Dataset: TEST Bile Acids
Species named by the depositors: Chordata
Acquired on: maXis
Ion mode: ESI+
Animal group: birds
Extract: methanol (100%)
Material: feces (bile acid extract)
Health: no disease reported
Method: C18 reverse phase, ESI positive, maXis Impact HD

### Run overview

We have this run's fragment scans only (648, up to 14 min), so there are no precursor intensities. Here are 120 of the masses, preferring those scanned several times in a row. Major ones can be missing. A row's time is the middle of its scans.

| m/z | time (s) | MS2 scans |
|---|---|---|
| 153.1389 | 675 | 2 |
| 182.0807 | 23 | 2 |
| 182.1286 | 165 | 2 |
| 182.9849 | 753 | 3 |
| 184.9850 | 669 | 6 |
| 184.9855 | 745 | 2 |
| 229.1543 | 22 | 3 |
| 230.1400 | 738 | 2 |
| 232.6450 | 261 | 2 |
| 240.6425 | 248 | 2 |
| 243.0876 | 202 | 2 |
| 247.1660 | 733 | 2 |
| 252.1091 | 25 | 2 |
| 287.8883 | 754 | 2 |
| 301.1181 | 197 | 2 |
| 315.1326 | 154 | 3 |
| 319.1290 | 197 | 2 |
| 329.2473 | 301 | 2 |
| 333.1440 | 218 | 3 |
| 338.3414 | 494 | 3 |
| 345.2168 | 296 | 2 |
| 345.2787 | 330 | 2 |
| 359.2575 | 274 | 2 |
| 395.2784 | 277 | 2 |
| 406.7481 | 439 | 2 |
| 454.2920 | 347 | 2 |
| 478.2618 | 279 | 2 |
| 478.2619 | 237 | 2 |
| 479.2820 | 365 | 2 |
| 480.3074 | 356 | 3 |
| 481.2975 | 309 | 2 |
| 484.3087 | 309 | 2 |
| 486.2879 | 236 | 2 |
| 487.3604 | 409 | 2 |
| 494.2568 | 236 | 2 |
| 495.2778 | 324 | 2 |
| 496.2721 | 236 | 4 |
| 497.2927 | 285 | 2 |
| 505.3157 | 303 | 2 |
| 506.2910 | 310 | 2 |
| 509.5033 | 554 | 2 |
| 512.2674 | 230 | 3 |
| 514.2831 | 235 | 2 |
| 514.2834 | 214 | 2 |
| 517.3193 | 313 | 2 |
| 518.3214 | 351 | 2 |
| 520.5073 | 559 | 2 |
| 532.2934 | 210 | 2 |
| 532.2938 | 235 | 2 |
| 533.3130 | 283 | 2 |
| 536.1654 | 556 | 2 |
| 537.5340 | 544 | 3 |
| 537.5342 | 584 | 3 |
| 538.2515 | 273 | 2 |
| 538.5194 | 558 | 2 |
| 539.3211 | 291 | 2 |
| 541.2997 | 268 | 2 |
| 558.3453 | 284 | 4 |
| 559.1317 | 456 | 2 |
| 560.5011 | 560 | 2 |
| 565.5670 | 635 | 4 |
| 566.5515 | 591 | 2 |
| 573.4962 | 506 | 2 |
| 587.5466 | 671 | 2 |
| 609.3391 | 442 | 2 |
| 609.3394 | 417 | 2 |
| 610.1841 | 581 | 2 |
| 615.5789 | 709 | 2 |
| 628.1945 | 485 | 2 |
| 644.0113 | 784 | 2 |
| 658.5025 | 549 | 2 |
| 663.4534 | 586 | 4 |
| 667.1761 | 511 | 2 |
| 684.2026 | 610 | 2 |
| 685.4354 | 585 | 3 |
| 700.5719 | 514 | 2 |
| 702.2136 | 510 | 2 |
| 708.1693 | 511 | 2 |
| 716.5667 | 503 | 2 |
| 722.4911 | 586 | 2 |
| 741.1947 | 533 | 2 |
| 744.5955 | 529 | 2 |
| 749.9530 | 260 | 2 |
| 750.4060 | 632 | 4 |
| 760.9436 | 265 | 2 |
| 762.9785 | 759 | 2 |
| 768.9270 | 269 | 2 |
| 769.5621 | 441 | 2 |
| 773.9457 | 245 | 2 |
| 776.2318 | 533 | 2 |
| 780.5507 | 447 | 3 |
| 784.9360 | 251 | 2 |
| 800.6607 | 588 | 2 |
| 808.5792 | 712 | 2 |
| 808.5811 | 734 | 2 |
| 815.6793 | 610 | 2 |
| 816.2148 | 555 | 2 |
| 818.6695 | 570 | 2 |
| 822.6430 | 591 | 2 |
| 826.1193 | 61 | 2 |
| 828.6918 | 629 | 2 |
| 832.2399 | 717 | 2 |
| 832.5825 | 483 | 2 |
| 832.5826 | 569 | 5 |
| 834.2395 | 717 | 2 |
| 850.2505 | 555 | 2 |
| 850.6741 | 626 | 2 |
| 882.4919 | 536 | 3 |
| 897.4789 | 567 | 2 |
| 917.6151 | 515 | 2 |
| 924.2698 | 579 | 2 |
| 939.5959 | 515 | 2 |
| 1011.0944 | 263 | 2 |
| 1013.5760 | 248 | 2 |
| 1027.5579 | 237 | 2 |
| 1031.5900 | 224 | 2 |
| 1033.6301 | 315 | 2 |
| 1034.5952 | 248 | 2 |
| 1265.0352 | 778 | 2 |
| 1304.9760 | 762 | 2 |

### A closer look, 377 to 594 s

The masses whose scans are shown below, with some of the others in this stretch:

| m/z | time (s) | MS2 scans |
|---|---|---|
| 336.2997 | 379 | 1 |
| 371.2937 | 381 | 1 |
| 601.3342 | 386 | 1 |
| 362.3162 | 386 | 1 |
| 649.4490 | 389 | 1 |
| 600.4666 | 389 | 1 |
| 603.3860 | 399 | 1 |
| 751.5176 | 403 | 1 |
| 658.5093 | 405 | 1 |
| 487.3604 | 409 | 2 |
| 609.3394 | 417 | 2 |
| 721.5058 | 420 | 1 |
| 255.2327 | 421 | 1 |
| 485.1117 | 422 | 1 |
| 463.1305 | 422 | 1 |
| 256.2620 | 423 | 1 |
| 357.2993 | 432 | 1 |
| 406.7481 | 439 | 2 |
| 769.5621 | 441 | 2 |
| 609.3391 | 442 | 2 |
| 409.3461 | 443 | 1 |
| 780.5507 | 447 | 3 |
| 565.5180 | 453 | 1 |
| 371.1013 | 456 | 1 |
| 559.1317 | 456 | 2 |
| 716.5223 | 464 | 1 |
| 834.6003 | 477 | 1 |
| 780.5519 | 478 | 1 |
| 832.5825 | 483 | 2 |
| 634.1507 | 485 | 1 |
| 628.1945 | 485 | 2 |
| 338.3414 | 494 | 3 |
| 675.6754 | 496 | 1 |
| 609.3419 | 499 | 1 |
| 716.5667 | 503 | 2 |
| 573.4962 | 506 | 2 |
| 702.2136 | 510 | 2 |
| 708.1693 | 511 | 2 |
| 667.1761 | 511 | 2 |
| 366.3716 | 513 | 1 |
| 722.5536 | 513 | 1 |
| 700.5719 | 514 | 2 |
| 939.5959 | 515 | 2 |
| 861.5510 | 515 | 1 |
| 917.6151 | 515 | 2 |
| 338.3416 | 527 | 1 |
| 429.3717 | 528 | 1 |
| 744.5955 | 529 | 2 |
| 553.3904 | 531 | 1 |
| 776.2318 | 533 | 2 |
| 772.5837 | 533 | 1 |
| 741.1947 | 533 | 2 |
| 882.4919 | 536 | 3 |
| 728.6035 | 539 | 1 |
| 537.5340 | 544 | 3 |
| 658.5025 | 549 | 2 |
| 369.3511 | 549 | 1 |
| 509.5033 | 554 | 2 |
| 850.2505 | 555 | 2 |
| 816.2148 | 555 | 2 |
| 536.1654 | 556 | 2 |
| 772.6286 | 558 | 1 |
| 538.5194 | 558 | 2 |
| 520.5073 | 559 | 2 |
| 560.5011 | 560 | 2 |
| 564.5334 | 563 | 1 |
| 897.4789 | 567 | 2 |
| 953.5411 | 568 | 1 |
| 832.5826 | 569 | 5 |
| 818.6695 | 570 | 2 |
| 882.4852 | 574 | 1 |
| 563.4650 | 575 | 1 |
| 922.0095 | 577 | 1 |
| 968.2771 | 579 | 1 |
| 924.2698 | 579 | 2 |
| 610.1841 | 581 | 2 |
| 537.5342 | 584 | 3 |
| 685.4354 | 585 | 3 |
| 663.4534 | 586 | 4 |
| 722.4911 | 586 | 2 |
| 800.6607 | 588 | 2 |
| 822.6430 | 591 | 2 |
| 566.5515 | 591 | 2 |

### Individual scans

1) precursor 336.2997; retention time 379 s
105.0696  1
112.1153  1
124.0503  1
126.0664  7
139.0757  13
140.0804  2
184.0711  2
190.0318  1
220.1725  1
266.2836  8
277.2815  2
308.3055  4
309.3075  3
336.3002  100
Neutral losses: CO to 308.3055. Low-mass fragments fit 124.0503 C5H6N3O+, 105.0696 C8H9+.

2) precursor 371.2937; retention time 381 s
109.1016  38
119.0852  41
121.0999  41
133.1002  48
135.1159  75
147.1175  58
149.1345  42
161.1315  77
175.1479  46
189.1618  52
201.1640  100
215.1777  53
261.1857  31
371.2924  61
[M+H-2H2O]+ of C25H42O4; probably Methyl Deoxycholate, COC(=O)CCC(C)C1CCC2C3CCC4CC(O)CCC4(C)C3CC(O)C12C or a near isomer. Estimated probability 0.81.
Assigned peaks: 371.2924: precursor | 261.1857: C17H25O2+ | 201.1640: C15H21+ | 175.1479: C13H19+ | 161.1315: C12H17+ | 147.1175: C11H15+ | 135.1159: C10H15+ | 133.1002: C10H13+ | 119.0852: C9H11+ | 109.1016: C8H13+
Possible structures (probability): Methyl Deoxycholate, COC(=O)CCC(C)C1CCC2C3CCC4CC(O)CCC4(C)C3CC(O)C12C as [M+H-2H2O]+, p=46% | COC(=O)CCC(C)C1CCC2C3C(O)CC4CC(O)CCC4(C)C3CCC12C as [M+H-2H2O]+, p=6% | COC(=O)CCC(C)C1CCC2C3CCC4C=CCCC4(C)C3CC(O)C12C as [M+H-H2O]+, p=5% | COC(=O)CCC(C)C1CCC2C3CCC4CC(O)CCC4(C)C3C(O)CC12C as [M+H-2H2O]+, p=5% | CC(CCC(=O)O)C1(C)CCC2C3C(O)CC4CC(O)CCC4(C)C3CCC21C as [M+H-2H2O]+, p=3% | none of these, p=35%

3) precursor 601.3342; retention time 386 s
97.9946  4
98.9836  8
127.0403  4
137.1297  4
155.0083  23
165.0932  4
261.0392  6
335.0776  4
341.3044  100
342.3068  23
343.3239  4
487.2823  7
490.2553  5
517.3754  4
Best ion formula, uncertain: C27H54O12P+. This spectrum alone may not be enough to confirm it. Estimated probability 0.52.
Assigned peaks: 487.2823: C25H44O7P+ | 341.3044: C21H41O3+ | 261.0392: C13H9O6+ | 98.9836: H4O4P+

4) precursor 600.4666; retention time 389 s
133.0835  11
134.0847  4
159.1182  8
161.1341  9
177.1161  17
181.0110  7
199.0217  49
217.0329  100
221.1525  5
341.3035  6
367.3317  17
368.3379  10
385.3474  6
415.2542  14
Ion formula C30H66NO10+; adduct and structure open. A better scan would help confirm this.

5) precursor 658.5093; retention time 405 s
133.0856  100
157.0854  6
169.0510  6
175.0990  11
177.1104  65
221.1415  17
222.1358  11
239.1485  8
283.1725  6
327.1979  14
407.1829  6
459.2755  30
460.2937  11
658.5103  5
Likely formula C33H68O11 ([M+NH4]+, ion C33H72NO11+).

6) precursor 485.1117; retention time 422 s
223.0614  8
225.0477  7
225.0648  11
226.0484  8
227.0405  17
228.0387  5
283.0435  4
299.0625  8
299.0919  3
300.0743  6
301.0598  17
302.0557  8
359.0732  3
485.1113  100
Likely siloxane background ion. Estimated probability 0.90.

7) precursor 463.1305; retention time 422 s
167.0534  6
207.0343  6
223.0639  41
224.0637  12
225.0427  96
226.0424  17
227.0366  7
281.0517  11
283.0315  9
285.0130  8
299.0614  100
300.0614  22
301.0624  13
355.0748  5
No annotation.

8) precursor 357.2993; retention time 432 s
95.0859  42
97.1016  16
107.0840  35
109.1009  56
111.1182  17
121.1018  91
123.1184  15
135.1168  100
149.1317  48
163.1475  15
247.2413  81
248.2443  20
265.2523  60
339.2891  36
Likely formula C21H40O4 ([M+H]+, ion C21H41O4+). Estimated probability 0.95.
Assigned peaks: 339.2891: C21H39O3+ loss of H2O | 265.2523: C18H33O+ loss of C3H8O3 | 247.2413: C18H31+ | 163.1475: C12H19+ | 149.1317: C11H17+ | 135.1168: C10H15+ | 121.1018: C9H13+ | 109.1009: C8H13+ | 97.1016: C7H13+ | 95.0859: C7H11+

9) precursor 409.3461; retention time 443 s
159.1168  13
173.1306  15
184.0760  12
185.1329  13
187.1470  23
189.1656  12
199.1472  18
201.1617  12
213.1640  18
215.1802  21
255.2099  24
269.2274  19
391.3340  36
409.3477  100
Ranked ion formulas (unconfirmed): C29H45O+, score 0.92. Under C29H45O+: fragment formulas: 391.3340 C29H43+, 255.2099 C19H27+, 213.1640 C16H21+, 199.1472 C15H19+, 187.1470 C14H19+, 185.1329 C14H17+, 159.1168 C12H15+.

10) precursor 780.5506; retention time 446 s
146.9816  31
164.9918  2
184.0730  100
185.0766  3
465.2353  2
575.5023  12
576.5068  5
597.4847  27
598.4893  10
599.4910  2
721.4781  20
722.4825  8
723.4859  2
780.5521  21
Best ion formula, uncertain: C42H80NNaO8P+. Estimated probability 0.62.
Assigned peaks: 780.5521: precursor | 721.4781: C39H71NaO8P+ loss of C3H9N | 146.9816: C2H5NaO4P+

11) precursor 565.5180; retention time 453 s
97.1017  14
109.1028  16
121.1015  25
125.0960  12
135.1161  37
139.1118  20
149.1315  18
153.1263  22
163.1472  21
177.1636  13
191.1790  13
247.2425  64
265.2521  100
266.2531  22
Ion formula C36H69O4+; adduct and structure open. Estimated probability 1.00.
Assigned peaks: 265.2521: C18H33O+ | 247.2425: C18H31+ | 191.1790: C14H23+ | 177.1636: C13H21+ | 163.1472: C12H19+ | 153.1263: C10H17O+ | 149.1315: C11H17+ | 139.1118: C9H15O+ | 135.1161: C10H15+ | 125.0960: C8H13O+ | 121.1015: C9H13+ | 97.1017: C7H13+

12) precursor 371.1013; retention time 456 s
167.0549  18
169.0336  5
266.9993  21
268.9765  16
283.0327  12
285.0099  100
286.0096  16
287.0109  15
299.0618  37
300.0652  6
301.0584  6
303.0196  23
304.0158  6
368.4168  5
Likely siloxane background ion. Estimated probability 0.95.

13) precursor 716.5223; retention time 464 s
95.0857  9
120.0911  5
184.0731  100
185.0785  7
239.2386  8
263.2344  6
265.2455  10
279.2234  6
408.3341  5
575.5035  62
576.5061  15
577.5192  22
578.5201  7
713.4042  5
Ion formula C39H75NO8P+; adduct and structure open. Estimated probability 1.00. Class: Glycerophospholipids.
Assigned peaks: 577.5192: C37H69O4+ | 575.5035: C37H67O4+ | 184.0731: C5H15NO4P+ | 95.0857: C7H11+

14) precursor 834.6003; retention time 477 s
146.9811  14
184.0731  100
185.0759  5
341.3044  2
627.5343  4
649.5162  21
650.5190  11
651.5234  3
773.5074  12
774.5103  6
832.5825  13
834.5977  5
[M+H]+ of PC 40:6, C48H84NO8P. Estimated probability 0.96.
Assigned peaks: 834.5977: precursor | 627.5343: C41H71O4+ | 184.0731: C5H15NO4P+

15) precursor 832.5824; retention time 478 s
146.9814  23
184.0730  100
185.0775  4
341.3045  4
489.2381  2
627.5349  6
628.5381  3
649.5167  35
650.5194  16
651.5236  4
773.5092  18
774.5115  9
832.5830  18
Best ion formula, uncertain: C46H84NNaO8P+. Estimated probability 0.61. Class: Glycerophospholipids.
Assigned peaks: 832.5830: precursor | 773.5092: C43H75NaO8P+ loss of C3H9N | 627.5349: C41H71O4+ | 146.9814: C2H5NaO4P+

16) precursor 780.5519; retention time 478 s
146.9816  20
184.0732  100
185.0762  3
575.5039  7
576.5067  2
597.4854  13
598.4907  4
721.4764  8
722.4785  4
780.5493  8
Best ion formula, uncertain: C42H80NNaO8P+. Estimated probability 0.62.
Assigned peaks: 780.5493: precursor | 721.4764: C39H71NaO8P+ loss of C3H9N | 575.5039: C37H67O4+ | 146.9816: C2H5NaO4P+

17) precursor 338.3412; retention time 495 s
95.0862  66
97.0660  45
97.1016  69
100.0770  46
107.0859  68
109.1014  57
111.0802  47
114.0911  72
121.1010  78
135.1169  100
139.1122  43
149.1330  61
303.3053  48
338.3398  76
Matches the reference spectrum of FA 22:1 amide: C22H43NO, ion [M+H]+.
Assigned peaks: 338.3398: precursor | 303.3053: C22H39+ loss of H2O + NH3 | 149.1330: C11H17+ | 139.1122: C9H15O+ | 135.1169: C10H15+ | 121.1010: C9H13+ | 114.0911: C6H12NO+ | 109.1014: C8H13+ | 107.0859: C8H11+ | 97.1016: C7H13+ | 95.0862: C7H11+

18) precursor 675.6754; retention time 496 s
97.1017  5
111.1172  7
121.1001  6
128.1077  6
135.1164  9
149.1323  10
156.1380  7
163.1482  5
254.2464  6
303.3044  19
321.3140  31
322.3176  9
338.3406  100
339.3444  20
Elutes with scan 17, and the two masses fit one molecule, C22H43NO, as [M+H]+ there and [2M+H]+ here. That would make the ion C44H87N2O2+.
Assigned peaks: 338.3406: C22H44NO+ | 321.3140: C22H41O+ | 303.3044: C22H39+ | 254.2464: C16H32NO+ | 163.1482: C12H19+ | 156.1380: C9H18NO+ | 149.1323: C11H17+ | 135.1164: C10H15+ | 128.1077: C7H14NO+ | 121.1001: C9H13+ | 111.1172: C8H15+ | 97.1017: C7H13+

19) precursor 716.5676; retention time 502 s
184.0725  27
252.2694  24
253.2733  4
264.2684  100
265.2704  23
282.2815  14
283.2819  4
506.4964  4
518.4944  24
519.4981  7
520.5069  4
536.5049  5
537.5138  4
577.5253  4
Likely formula C40H77NO9 ([M+H]+, ion C40H78NO9+). Estimated probability 0.99.
Assigned peaks: 536.5049: C34H66NO3+ | 518.4944: C34H64NO2+ | 264.2684: C18H34N+ | 252.2694: C17H34N+

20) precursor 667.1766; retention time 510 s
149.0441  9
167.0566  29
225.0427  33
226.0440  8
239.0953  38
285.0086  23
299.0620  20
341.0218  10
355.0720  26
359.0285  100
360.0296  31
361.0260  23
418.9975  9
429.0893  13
Likely siloxane background ion. Estimated probability 0.95.

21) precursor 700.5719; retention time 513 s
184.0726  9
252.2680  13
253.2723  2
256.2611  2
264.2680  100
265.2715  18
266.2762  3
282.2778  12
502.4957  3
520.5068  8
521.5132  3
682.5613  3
[M+H]+ of HexCer 18:1;O2/16:0, C40H77NO8 (rule-based lipid annotation).
Assigned peaks: 520.5068: C34H66NO2+ | 282.2778: C18H36NO+ | 264.2680: C18H34N+ | 252.2680: C17H34N+

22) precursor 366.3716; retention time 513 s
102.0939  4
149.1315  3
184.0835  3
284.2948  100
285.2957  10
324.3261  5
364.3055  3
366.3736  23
[M+H]+ of C24H47NO; probably N-cyclohexyloctadecanamide, CCCCCCCCCCCCCCCCCC(=O)NC1CCCCC1 or a near isomer. Estimated probability 0.77.
Assigned peaks: 366.3736: precursor | 324.3261: C21H42NO+ loss of C3H6 | 284.2948: C18H38NO+ loss of C6H10

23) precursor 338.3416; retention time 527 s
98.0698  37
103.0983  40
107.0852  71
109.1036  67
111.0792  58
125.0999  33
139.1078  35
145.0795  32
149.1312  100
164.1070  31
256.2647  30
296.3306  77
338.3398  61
Ion formula C22H44NO+; adduct and structure open.

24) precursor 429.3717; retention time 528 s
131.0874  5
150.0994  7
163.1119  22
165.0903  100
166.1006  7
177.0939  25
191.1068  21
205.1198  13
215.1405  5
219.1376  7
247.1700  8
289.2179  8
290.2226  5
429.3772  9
Ion formula C29H49O2+; adduct and structure open. A better scan would help confirm this. Estimated probability 0.95.
Assigned peaks: 247.1700: C16H23O2+ | 219.1376: C14H19O2+ | 191.1068: C12H15O2+ | 165.0903: C10H13O2+ | 163.1119: C11H15O+

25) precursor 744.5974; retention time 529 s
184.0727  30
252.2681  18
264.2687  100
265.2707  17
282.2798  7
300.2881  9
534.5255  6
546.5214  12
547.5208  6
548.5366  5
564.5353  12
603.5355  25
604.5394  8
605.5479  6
Tentatively the lipid HexCer 36:1;O3 (C42H81NO9, [M+H]+). A better scan would help confirm this. Estimated probability 0.55.
Assigned peaks: 605.5479: C39H73O4+ | 603.5355: C39H71O4+ | 564.5353: C36H70NO3+ | 548.5366: C36H70NO2+ | 547.5208: C40H67+ | 546.5214: C36H68NO2+ | 534.5255: C35H68NO2+ | 300.2881: C18H38NO2+ | 282.2798: C18H36NO+ | 264.2687: C18H34N+ | 252.2681: C17H34N+

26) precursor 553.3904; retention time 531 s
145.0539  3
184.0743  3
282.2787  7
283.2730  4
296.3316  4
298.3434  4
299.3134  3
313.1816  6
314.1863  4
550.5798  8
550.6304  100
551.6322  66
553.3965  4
Best ion formula, uncertain: C30H58NaO5S+. A better scan would help confirm this. Some main peaks are unassigned, so the spectrum may be mixed.

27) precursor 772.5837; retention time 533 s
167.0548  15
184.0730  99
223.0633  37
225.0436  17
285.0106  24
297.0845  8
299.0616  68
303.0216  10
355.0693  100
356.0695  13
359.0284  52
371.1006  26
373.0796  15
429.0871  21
Best ion formula, uncertain: C43H83NO8P+.

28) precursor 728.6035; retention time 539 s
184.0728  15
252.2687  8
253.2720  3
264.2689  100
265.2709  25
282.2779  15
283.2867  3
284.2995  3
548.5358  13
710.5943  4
hexosylceramide; HexCer 18:1;O2/18:0; C42H81NO8; [M+H]+.
Assigned peaks: 710.5943: C42H80NO7+ loss of H2O | 282.2779: C18H36NO+ | 264.2689: C18H34N+ | 252.2687: C17H34N+

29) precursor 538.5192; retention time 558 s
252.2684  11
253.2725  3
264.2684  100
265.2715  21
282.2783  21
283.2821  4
[M+H]+ of Cer 18:1;O2/16:0, C34H67NO3 (rule-based lipid annotation).
Assigned peaks: 282.2783: C18H36NO+ | 264.2684: C18H34N+ | 252.2684: C17H34N+

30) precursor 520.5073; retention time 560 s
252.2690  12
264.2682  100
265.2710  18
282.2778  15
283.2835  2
Elutes with scan 29, and together they fit one molecule, C34H67NO3, as [M+H]+ there and [M+H-H2O]+ here. The fragments point to ceramide: Cer 18:1;O2/16:0, C34H67NO3, [M+H-H2O]+.
Assigned peaks: 282.2778: C18H36NO+ | 264.2682: C18H34N+ | 252.2690: C17H34N+

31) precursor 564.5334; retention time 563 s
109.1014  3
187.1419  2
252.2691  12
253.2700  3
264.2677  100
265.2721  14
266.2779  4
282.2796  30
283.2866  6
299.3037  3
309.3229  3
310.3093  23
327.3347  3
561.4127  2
Level 3: Cer 18:1;O2/18:1 | C36H69NO3 | [M+H]+.
Assigned peaks: 310.3093: C20H40NO+ | 282.2796: C18H36NO+ | 264.2677: C18H34N+ | 252.2691: C17H34N+

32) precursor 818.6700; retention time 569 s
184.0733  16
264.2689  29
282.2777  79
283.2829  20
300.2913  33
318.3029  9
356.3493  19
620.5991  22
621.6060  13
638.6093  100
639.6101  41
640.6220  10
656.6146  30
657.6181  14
Likely formula C46H91NO10 ([M+H]+, ion C46H92NO10+). Estimated probability 0.98. Class: Sphingolipids.
Assigned peaks: 656.6146: C40H82NO5+ | 640.6220: C40H82NO4+ | 638.6093: C40H80NO4+ | 620.5991: C40H78NO3+ | 282.2777: C18H36NO+ | 264.2689: C18H34N+

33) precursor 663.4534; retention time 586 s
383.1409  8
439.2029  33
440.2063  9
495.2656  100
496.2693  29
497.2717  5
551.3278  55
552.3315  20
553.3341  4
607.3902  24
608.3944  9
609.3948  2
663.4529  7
[M+H]+ of Tris(2,4-di-tert-butylphenyl)phosphate (C42H63O4P); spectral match. c1cc(OP(=O)(Oc2ccc(C(C)(C)C)cc2C(C)(C)C)Oc2ccc(C(C)(C)C)cc2C(C)(C)C)c(C(C)(C)C)cc1C(C)(C)C.
Assigned peaks: 663.4529: precursor | 607.3902: C38H56O4P+ loss of C4H8 | 551.3278: C34H48O4P+ | 495.2656: C30H40O4P+ | 439.2029: C26H32O4P+ | 383.1409: C22H24O4P+

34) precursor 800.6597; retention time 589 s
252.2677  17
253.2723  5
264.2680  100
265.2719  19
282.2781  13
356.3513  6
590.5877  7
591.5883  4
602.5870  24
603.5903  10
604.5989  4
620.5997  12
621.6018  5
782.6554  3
Likely formula C46H89NO9 ([M+H]+, ion C46H90NO9+). Estimated probability 0.99. Class: Fatty Acyls.
Assigned peaks: 620.5997: C40H78NO3+ | 604.5989: C40H78NO2+ | 602.5870: C40H76NO2+ | 590.5877: C39H76NO2+ | 356.3513: C22H46NO2+ | 282.2781: C18H36NO+ | 264.2680: C18H34N+ | 252.2677: C17H34N+

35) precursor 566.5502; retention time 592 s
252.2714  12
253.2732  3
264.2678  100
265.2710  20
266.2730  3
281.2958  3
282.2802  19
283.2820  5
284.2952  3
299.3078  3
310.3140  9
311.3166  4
The fragments point to ceramide: Cer 18:1;O2/18:0, C36H71NO3, [M+H]+.
Assigned peaks: 264.2678: C18H34N+

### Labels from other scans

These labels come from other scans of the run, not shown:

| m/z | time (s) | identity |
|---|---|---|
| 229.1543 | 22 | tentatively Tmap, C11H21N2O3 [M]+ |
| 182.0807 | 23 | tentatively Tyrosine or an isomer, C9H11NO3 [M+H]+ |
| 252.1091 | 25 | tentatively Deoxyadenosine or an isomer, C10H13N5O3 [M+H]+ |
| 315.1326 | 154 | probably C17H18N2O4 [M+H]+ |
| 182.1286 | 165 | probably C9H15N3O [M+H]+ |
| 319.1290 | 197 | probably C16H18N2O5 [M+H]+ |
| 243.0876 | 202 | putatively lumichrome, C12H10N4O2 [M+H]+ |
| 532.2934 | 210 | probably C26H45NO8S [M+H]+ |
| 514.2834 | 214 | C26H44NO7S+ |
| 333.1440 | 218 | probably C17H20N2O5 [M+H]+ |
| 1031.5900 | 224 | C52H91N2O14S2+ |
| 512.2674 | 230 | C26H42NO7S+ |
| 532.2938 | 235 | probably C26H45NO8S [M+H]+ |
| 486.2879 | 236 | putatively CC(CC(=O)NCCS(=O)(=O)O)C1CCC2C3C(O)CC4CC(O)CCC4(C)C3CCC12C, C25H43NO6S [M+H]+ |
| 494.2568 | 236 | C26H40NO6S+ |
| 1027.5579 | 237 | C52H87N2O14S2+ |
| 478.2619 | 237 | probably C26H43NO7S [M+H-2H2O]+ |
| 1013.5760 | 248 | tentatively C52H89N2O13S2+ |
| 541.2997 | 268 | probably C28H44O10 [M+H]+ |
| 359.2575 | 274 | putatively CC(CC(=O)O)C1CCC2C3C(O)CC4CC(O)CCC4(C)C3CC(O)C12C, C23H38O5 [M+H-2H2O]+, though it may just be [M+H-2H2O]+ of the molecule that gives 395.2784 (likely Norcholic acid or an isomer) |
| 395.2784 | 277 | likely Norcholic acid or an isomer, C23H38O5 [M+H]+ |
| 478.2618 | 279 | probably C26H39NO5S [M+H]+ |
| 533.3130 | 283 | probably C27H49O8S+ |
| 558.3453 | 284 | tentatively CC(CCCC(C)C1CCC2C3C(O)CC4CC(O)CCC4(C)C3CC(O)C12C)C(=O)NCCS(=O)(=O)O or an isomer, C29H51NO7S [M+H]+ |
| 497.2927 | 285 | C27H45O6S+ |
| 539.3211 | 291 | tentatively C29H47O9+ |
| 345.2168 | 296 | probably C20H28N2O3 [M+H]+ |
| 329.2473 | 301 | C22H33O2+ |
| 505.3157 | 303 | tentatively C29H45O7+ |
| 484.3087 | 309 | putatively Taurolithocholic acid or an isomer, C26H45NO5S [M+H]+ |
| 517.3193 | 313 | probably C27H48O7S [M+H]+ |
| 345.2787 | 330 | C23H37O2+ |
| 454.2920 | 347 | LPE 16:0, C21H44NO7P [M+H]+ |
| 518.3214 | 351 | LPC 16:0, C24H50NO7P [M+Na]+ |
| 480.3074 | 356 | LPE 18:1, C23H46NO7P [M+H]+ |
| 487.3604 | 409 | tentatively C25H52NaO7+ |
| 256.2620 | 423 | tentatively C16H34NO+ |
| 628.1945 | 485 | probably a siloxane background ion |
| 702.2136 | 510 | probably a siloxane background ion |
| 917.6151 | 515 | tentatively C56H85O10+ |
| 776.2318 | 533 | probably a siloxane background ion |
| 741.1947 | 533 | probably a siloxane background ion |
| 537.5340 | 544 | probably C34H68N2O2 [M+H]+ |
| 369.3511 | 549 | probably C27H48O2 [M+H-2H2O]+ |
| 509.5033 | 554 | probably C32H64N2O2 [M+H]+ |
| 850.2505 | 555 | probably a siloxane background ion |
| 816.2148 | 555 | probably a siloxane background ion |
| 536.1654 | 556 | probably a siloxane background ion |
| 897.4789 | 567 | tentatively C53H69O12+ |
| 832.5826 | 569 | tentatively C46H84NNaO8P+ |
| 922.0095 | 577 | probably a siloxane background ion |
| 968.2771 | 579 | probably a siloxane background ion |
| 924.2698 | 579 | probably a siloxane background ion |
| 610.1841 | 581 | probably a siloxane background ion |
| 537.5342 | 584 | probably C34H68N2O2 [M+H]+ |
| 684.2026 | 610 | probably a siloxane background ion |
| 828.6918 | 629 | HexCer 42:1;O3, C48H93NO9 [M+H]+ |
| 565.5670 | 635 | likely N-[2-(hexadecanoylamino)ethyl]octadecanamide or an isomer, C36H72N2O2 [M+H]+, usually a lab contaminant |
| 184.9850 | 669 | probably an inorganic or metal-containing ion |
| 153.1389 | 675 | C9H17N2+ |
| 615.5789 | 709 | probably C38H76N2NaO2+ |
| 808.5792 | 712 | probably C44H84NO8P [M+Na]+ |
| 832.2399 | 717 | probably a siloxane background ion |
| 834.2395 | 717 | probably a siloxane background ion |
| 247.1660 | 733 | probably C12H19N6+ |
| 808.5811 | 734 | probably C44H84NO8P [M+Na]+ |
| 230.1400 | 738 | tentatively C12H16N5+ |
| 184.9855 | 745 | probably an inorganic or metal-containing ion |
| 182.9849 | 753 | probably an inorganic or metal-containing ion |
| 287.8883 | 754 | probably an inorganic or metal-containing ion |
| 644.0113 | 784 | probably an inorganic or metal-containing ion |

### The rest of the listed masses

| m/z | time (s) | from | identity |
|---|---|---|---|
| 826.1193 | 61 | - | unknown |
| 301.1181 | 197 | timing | probably [M+H-H2O]+ of the molecule that gives 319.1290 (C16H18N2O5) |
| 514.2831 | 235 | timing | probably [M+H-H2O]+ of the molecule that gives 532.2938 (C26H45NO8S) |
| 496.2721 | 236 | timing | probably [M+H-2H2O]+ of the molecule that gives 532.2938 (C26H45NO8S) |
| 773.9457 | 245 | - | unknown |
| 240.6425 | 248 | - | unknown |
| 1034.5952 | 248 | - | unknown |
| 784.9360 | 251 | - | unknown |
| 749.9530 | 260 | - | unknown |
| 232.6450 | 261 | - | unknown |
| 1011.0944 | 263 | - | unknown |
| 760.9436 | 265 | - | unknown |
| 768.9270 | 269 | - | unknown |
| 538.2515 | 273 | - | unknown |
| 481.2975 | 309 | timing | probably [M+H-2H2O]+ of the molecule that gives 517.3193 (C27H48O7S) |
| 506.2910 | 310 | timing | probably [M+Na]+ of the molecule that gives 484.3087 (putatively Taurolithocholic acid or an isomer) |
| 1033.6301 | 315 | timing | probably [2M+H]+ of the molecule that gives 517.3193 (C27H48O7S) |
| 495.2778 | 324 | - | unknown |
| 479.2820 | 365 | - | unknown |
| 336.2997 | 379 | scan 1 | unknown |
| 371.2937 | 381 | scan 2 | likely Methyl Deoxycholate or an isomer, C25H42O4 [M+H-2H2O]+ |
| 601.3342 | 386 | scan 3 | tentatively C27H54O12P+ |
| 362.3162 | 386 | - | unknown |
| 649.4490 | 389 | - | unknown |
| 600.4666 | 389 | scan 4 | probably C30H66NO10+ |
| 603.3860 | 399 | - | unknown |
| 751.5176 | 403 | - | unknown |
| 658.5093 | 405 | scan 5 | probably C33H68O11 [M+NH4]+ |
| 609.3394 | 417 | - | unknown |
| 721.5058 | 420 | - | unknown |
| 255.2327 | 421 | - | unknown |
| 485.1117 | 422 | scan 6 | probably a siloxane background ion |
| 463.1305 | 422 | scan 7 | unknown |
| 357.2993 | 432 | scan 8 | probably C21H40O4 [M+H]+ |
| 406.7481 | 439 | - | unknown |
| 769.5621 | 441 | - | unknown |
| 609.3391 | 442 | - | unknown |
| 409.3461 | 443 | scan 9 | unknown |
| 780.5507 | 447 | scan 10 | tentatively C42H80NNaO8P+ |
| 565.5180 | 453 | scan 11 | C36H69O4+ |
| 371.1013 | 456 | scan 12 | probably a siloxane background ion |
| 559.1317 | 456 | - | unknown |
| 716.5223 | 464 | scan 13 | C39H75NO8P+ |
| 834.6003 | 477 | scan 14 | PC 40:6, C48H84NO8P [M+H]+ |
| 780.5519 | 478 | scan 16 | tentatively C42H80NNaO8P+ |
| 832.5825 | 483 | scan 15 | tentatively C46H84NNaO8P+ |
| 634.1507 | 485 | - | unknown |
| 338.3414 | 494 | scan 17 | putatively FA 22:1 amide, C22H43NO [M+H]+, usually a lab contaminant |
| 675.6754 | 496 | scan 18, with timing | probably [2M+H]+ of the molecule that gives 338.3414 (putatively FA 22:1 amide), usually a lab contaminant |
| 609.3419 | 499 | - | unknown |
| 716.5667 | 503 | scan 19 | probably C40H77NO9 [M+H]+ |
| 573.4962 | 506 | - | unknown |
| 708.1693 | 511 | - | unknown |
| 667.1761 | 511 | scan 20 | probably a siloxane background ion |
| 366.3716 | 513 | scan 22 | likely N-cyclohexyloctadecanamide or an isomer, C24H47NO [M+H]+, usually a lab contaminant |
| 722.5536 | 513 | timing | probably [M+Na]+ of the molecule that gives 700.5719 (HexCer 18:1;O2/16:0) |
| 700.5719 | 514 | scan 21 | HexCer 18:1;O2/16:0, C40H77NO8 [M+H]+ |
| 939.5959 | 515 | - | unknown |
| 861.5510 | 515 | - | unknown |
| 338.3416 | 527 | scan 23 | probably C22H44NO+ |
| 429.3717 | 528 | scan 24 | probably C29H49O2+ |
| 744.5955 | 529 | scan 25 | tentatively HexCer 36:1;O3, C42H81NO9 [M+H]+ |
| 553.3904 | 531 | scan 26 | tentatively C30H58NaO5S+ (the spectrum may be mixed) |
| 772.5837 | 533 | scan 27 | tentatively C43H83NO8P+ |
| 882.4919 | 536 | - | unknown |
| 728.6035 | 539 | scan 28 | HexCer 18:1;O2/18:0, C42H81NO8 [M+H]+ |
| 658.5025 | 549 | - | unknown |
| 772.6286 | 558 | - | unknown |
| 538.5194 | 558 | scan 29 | Cer 18:1;O2/16:0, C34H67NO3 [M+H]+ |
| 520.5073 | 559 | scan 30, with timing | probably [M+H-H2O]+ of the molecule that gives 538.5194 (Cer 18:1;O2/16:0) |
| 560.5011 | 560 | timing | probably [M+Na]+ of the molecule that gives 538.5194 (Cer 18:1;O2/16:0) |
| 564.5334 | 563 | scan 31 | Cer 18:1;O2/18:1, C36H69NO3 [M+H]+ |
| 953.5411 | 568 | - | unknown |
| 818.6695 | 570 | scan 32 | probably C46H91NO10 [M+H]+ |
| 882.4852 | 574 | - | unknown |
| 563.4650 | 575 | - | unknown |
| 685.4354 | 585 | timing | probably [M+Na]+ of the molecule that gives 663.4534 (putatively Tris(2,4-di-tert-butylphenyl)phosphate), usually a lab contaminant |
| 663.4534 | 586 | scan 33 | putatively Tris(2,4-di-tert-butylphenyl)phosphate, C42H63O4P [M+H]+, usually a lab contaminant |
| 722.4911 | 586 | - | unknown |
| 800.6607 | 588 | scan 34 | probably C46H89NO9 [M+H]+ |
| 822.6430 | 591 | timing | probably [M+Na]+ of the molecule that gives 800.6607 (C46H89NO9) |
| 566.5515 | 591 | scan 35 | Cer 18:1;O2/18:0, C36H71NO3 [M+H]+ |
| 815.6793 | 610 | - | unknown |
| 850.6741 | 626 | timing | probably [M+Na]+ of the molecule that gives 828.6918 (HexCer 42:1;O3) |
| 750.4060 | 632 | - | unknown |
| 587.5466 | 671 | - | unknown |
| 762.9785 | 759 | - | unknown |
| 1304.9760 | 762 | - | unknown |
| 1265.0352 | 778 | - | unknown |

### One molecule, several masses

- At 197 s, 2 masses probably come from one molecule, C16H18N2O5: 319.1290 [M+H]+ and 301.1181 [M+H-H2O]+.
- At 235 s, 3 masses probably come from one molecule, C26H45NO8S: 532.2938 [M+H]+, 514.2831 [M+H-H2O]+ and 496.2721 [M+H-2H2O]+.
- At 309 s, 2 masses probably come from one molecule, putatively Taurolithocholic acid or an isomer (C26H45NO5S): 484.3087 [M+H]+ and 506.2910 [M+Na]+.
- At 313 s, 3 masses probably come from one molecule, C27H48O7S: 517.3193 [M+H]+, 481.2975 [M+H-2H2O]+ and 1033.6301 [2M+H]+.
- At 494 s, 2 masses probably come from one molecule, putatively FA 22:1 amide (C22H43NO), usually a lab contaminant: 338.3414 [M+H]+ and 675.6754 [2M+H]+.
- At 514 s, 2 masses probably come from one molecule, HexCer 18:1;O2/16:0 (C40H77NO8): 700.5719 [M+H]+ and 722.5536 [M+Na]+.
- At 558 s, 3 masses probably come from one molecule, Cer 18:1;O2/16:0 (C34H67NO3): 538.5194 [M+H]+, 560.5011 [M+Na]+ and 520.5073 [M+H-H2O]+.
- At 586 s, 2 masses probably come from one molecule, putatively Tris(2,4-di-tert-butylphenyl)phosphate (C42H63O4P), usually a lab contaminant: 663.4534 [M+H]+ and 685.4354 [M+Na]+.
- At 588 s, 2 masses probably come from one molecule, C46H89NO9: 800.6607 [M+H]+ and 822.6430 [M+Na]+.
- At 629 s, 2 masses probably come from one molecule, HexCer 42:1;O3 (C48H93NO9): 828.6918 [M+H]+ and 850.6741 [M+Na]+.